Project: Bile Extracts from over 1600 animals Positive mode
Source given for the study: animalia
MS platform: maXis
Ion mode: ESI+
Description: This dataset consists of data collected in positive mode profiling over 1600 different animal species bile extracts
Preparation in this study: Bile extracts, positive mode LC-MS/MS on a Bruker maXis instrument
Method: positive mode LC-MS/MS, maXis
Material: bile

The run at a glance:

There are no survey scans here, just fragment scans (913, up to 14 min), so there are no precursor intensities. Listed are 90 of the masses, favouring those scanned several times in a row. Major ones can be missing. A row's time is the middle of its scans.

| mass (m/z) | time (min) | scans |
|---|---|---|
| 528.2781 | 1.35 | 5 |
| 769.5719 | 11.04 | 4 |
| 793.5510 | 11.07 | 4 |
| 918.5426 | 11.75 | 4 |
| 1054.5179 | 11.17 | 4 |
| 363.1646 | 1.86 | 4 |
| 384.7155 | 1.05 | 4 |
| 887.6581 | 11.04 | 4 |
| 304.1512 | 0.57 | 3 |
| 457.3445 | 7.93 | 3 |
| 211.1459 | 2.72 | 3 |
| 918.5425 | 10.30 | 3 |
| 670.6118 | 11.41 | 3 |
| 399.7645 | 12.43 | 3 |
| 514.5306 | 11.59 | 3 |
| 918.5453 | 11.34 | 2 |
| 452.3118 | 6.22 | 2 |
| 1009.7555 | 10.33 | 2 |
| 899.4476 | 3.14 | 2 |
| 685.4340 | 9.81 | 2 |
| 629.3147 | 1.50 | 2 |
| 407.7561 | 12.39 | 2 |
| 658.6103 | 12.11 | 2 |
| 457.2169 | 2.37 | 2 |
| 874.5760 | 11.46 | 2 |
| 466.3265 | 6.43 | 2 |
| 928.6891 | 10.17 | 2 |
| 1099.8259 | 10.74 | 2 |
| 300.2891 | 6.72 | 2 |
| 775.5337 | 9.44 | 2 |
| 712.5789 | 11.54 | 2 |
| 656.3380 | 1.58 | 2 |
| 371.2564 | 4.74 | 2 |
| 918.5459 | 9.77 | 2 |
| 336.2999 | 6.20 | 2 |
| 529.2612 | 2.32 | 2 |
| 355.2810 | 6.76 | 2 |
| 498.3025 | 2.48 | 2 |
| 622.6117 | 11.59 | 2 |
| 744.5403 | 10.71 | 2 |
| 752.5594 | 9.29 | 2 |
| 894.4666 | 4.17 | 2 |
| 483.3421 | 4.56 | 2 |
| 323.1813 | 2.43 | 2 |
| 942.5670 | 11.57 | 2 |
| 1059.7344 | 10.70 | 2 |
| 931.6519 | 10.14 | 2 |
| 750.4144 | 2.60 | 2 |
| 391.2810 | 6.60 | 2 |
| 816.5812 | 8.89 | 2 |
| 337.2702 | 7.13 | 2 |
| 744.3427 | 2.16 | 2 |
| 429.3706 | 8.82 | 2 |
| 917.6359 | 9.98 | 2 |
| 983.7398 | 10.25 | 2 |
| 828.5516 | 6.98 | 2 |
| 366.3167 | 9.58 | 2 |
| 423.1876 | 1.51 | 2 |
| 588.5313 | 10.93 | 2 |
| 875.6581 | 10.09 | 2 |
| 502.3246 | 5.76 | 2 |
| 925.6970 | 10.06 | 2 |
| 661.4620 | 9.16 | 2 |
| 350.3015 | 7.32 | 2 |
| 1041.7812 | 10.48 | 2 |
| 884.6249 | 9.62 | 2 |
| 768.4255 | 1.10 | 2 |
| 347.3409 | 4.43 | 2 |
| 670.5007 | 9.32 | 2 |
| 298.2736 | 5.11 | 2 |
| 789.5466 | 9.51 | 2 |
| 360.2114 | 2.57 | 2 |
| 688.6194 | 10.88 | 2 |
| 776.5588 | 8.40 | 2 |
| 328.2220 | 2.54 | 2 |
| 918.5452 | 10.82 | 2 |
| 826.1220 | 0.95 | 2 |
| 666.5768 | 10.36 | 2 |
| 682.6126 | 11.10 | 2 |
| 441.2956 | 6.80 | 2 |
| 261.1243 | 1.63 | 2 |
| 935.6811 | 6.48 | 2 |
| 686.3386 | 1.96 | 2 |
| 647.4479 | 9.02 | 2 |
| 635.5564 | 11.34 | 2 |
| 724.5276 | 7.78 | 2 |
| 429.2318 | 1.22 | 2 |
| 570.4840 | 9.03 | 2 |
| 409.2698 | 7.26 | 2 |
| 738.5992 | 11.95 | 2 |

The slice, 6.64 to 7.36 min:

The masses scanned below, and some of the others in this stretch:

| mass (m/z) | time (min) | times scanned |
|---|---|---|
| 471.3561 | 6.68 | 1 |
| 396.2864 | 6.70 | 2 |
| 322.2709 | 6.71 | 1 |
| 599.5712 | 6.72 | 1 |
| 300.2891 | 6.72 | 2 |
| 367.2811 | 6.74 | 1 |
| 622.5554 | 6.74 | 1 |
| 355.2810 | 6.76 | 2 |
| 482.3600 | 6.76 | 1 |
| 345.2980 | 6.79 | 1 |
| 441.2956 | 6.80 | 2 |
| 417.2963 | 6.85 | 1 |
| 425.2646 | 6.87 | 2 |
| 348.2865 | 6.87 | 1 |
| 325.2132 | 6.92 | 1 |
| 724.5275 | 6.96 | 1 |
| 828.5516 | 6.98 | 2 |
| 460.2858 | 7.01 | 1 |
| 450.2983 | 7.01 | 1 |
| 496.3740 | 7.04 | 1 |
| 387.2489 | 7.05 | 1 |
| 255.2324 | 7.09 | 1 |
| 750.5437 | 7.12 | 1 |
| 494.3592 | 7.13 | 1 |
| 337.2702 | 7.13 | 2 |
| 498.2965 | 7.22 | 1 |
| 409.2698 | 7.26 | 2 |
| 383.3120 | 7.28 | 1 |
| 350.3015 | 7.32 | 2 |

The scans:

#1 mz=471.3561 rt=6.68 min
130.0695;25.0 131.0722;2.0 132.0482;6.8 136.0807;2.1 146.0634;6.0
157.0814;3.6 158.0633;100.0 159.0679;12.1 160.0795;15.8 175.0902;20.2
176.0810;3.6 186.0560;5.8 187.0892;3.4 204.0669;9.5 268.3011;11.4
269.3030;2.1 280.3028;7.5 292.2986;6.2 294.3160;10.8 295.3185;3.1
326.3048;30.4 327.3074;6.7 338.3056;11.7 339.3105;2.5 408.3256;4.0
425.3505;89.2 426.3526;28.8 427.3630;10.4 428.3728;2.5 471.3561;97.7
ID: Ion formula probably C29H47N2O3+.

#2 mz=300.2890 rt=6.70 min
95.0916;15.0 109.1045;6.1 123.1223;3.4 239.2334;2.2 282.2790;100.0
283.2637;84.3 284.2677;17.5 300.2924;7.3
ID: The ion is C18H38NO2+. This scan alone may not settle the call. Confidence 0.97.
Peaks:
  300.2924 = C18H38NO2+ (precursor)
  283.2637 = C18H35O2+ (NH3 lost)
  282.2790 = C18H36NO+ (H2O lost)

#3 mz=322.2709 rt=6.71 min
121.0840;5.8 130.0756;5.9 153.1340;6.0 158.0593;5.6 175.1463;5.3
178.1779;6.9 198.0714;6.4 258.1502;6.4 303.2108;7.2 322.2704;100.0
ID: The ion is C18H37NNaO2+. Another ion of the same compound would help confirm this.

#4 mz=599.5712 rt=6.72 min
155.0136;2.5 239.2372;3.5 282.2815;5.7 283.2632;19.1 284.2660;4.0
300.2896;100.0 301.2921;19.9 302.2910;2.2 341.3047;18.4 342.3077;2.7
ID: The ion is C36H75N2O4+. Confidence 1.00.
Peaks:
  341.3047 = C21H41O3+
  300.2896 = C18H38NO2+
  283.2632 = C18H35O2+
  282.2815 = C18H36NO+

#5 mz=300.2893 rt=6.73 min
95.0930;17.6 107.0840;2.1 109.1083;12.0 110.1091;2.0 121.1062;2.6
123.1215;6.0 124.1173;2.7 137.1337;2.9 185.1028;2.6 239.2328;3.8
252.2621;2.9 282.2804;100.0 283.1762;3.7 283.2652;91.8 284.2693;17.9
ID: The ion is C18H38NO2+. This scan alone may not settle the call. Confidence 0.97.
Peaks:
  283.2652 = C18H35O2+ (NH3 lost)
  282.2804 = C18H36NO+ (H2O lost)

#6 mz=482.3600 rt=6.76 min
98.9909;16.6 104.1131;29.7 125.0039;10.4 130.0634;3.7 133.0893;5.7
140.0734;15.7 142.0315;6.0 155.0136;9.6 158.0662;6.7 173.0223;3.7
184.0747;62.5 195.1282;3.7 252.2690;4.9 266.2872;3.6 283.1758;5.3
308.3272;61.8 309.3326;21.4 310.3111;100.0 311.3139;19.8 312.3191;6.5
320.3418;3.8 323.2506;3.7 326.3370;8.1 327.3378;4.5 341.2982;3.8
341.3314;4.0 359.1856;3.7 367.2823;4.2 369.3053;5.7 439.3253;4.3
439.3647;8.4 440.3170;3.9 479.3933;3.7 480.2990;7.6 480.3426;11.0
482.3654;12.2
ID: Ion formula probably C24H53NO6P+. This scan alone may not settle the call.

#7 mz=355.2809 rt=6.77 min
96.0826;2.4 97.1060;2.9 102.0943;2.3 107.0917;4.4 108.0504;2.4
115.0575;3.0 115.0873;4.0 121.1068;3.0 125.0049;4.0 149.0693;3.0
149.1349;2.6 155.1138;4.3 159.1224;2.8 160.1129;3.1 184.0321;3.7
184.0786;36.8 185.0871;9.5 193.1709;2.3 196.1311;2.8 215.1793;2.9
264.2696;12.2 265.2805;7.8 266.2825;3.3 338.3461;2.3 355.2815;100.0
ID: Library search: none. No confident formula. Low-mass fragments fit 115.0873 C5H11N2O+.

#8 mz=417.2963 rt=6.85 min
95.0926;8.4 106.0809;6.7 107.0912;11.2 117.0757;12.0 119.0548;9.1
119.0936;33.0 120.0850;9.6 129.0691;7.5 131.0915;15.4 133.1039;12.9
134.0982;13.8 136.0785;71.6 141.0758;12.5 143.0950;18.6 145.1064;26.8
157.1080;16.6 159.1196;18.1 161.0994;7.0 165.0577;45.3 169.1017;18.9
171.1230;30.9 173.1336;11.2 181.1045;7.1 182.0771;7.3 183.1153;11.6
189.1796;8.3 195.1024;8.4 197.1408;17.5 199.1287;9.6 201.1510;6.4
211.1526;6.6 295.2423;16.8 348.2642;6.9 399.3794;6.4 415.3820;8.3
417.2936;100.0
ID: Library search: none. No confident formula. Low-mass fragments fit 173.1336 C13H17+, 169.1017 C13H13+, 134.0982 C9H12N+.

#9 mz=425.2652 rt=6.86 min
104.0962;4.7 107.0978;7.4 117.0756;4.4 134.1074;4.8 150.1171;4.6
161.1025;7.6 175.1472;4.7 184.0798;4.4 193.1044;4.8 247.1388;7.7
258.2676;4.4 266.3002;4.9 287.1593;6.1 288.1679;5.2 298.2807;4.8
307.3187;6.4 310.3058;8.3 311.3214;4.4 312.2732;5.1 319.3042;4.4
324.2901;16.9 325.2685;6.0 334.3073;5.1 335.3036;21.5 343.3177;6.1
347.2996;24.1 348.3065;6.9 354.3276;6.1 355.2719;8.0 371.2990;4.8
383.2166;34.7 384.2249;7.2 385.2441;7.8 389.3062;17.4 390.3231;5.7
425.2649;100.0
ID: The ion is C20H42O7P+. This scan alone may not settle the call.

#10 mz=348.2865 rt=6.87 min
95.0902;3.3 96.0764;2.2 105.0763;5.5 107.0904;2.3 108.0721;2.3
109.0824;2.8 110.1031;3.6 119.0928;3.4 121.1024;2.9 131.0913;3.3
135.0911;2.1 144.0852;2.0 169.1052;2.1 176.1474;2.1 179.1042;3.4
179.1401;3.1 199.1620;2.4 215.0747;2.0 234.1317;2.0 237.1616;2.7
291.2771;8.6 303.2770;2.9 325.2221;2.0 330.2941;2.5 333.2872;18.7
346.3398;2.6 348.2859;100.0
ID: The ion is C20H39NNaO2+. Another ion of the same compound would help confirm this.

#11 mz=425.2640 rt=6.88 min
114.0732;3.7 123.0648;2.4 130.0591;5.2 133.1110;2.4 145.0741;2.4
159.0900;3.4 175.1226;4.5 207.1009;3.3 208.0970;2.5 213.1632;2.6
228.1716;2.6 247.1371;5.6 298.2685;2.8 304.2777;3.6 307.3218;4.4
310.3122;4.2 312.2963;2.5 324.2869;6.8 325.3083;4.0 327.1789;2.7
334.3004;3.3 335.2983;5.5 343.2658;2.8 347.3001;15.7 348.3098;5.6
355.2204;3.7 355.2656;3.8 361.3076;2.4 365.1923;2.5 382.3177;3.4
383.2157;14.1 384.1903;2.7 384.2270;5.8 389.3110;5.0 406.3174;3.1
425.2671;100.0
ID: Ion formula probably C20H42O7P+. This scan alone may not settle the call.

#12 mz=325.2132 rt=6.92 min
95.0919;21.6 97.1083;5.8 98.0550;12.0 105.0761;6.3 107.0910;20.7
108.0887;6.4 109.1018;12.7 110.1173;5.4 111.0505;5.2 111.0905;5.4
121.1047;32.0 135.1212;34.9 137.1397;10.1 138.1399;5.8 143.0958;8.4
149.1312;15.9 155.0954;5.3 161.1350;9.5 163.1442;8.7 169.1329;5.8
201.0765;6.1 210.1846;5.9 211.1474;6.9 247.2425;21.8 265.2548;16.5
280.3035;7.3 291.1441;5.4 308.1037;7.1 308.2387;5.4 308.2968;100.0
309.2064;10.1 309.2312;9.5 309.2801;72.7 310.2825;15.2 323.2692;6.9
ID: The ion is C20H30NaO2+. Another ion of the same compound would help confirm this. Much of the strong signal is not assigned to this ion.

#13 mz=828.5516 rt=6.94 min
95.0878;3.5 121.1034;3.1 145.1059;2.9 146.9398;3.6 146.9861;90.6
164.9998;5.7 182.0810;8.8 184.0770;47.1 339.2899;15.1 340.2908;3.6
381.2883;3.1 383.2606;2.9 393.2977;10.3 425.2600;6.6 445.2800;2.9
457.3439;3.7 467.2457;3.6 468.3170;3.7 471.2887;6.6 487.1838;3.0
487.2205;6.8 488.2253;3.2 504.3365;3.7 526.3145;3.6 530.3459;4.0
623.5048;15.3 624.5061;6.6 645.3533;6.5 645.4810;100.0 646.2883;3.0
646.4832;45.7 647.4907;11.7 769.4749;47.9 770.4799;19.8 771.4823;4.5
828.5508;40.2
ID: Tentatively the lipid PC 38:6 (C46H80NO8P, [M+Na]+). Confidence 0.63.
Peaks:
  828.5508 = C46H80NNaO8P+ (precursor)
  645.3533 = C34H55NaO8P+ (C12H25N lost)
  393.2977 = C22H42NaO4+
  184.0770 = C12H10NO+
  146.9861 = C4H4O4P+

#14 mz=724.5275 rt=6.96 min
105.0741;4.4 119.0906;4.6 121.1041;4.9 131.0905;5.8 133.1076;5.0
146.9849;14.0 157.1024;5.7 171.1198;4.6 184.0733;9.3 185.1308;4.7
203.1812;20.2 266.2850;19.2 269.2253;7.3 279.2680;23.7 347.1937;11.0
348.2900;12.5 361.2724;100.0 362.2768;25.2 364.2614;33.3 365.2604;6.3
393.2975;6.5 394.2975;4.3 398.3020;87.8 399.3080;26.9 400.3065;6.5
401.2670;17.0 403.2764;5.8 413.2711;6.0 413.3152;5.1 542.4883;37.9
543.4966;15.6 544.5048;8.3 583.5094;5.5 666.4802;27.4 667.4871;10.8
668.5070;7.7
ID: The ion is C41H75NO7P+. Confidence 0.97. Likely class: Glycerophospholipids.
Peaks:
  668.5070 = C38H71NO6P+ (C3H4O lost)
  583.5094 = C39H67O3+ (C2H8NO4P lost)
  401.2670 = C18H42O7P+
  394.2975 = C23H40NO4+
  364.2614 = C18H39NO4P+
  348.2900 = C22H38NO2+
  279.2680 = C19H35O+
  266.2850 = C18H36N+
  203.1812 = C15H23+
  184.0733 = C5H15NO4P+
  157.1024 = C12H13+
  146.9849 = C4H4O4P+

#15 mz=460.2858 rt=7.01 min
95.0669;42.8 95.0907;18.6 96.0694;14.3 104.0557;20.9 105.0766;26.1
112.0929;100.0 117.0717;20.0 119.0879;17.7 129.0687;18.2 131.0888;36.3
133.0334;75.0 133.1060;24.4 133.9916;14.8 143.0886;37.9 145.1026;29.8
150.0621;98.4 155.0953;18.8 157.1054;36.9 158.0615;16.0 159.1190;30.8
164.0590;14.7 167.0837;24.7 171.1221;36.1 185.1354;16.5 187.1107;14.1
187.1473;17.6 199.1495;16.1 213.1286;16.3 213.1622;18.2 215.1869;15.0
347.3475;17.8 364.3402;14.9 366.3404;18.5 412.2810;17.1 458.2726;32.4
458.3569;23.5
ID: C27H42NO3S+; most likely C27H41NO3S as [M+H]+. No structure assigned.

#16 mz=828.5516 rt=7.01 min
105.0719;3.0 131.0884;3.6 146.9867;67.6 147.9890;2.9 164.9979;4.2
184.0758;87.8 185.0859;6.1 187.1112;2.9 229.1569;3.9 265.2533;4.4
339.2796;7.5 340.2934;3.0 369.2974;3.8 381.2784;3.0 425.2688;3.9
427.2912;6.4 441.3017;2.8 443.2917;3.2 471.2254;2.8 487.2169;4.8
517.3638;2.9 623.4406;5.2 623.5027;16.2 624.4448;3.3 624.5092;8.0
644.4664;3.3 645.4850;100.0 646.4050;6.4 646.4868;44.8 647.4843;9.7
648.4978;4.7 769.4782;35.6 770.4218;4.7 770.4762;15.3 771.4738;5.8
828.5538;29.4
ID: Tentatively the lipid PC 38:6 (C46H80NO8P, [M+Na]+). Confidence 0.64.
Peaks:
  828.5538 = C46H80NNaO8P+ (precursor)
  770.4762 = C42H70NNaO8P+ (C4H10 lost)
  769.4782 = C43H71NaO8P+ (C3H9N lost)
  624.5092 = C35H72NNaO4P+
  623.4406 = C34H65NaO6P+
  184.0758 = C12H10NO+

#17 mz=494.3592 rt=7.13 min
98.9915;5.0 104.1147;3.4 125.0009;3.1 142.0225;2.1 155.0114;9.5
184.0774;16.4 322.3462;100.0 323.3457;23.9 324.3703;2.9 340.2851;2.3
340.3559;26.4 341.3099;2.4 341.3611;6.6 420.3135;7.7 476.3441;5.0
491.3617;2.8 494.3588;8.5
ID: Lipid LPE O-20:1 (C25H52NO6P, [M+H]+); chains and positions are not fixed. Confidence 0.93.
Peaks:
  494.3588 = C25H53NO6P+ (precursor)
  322.3462 = C22H44N+ (C3H9O6P lost)
  155.0114 = C3H8O5P+

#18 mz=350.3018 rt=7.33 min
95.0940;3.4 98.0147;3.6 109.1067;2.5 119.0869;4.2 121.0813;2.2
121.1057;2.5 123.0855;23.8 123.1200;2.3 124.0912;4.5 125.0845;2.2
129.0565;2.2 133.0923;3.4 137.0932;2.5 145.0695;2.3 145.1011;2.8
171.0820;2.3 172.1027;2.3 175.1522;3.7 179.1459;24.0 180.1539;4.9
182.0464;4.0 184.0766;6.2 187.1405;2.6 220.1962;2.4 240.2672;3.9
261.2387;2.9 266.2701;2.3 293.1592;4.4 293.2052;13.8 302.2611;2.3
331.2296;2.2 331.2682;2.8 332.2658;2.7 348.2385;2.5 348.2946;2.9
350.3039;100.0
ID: The ion is C20H41NNaO2+. Another ion of the same compound would help confirm this.

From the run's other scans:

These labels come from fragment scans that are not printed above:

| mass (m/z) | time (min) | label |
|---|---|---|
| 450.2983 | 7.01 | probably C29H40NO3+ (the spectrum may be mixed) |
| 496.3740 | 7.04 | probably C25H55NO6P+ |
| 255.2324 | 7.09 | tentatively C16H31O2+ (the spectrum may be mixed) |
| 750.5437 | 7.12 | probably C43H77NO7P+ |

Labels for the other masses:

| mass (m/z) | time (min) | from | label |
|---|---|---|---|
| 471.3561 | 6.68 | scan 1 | tentatively C29H47N2O3+ |
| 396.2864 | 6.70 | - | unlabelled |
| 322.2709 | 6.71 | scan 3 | probably C18H37NNaO2+ |
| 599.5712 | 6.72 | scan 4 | C36H75N2O4+ |
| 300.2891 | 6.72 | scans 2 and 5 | probably C18H38NO2+ |
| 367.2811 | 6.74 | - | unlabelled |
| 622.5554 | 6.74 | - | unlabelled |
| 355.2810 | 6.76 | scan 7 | unlabelled |
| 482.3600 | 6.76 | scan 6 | tentatively C24H53NO6P+ |
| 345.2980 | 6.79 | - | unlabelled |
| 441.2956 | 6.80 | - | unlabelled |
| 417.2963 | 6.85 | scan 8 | unlabelled |
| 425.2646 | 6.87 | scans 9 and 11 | probably C20H42O7P+ |
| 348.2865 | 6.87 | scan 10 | probably C20H39NNaO2+ |
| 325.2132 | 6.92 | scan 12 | probably C20H30NaO2+ (the spectrum may be mixed) |
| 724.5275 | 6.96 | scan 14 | C41H75NO7P+ |
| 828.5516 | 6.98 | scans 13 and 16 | tentatively PC 38:6, C46H80NO8P [M+Na]+ |
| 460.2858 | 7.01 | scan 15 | probably C27H41NO3S [M+H]+ |
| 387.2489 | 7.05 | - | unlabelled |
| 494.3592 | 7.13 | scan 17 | LPE O-20:1, C25H52NO6P [M+H]+ |
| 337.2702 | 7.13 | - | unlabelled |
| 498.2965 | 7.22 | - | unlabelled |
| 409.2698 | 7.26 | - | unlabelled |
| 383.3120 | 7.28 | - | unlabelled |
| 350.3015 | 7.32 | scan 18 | probably C20H41NNaO2+ |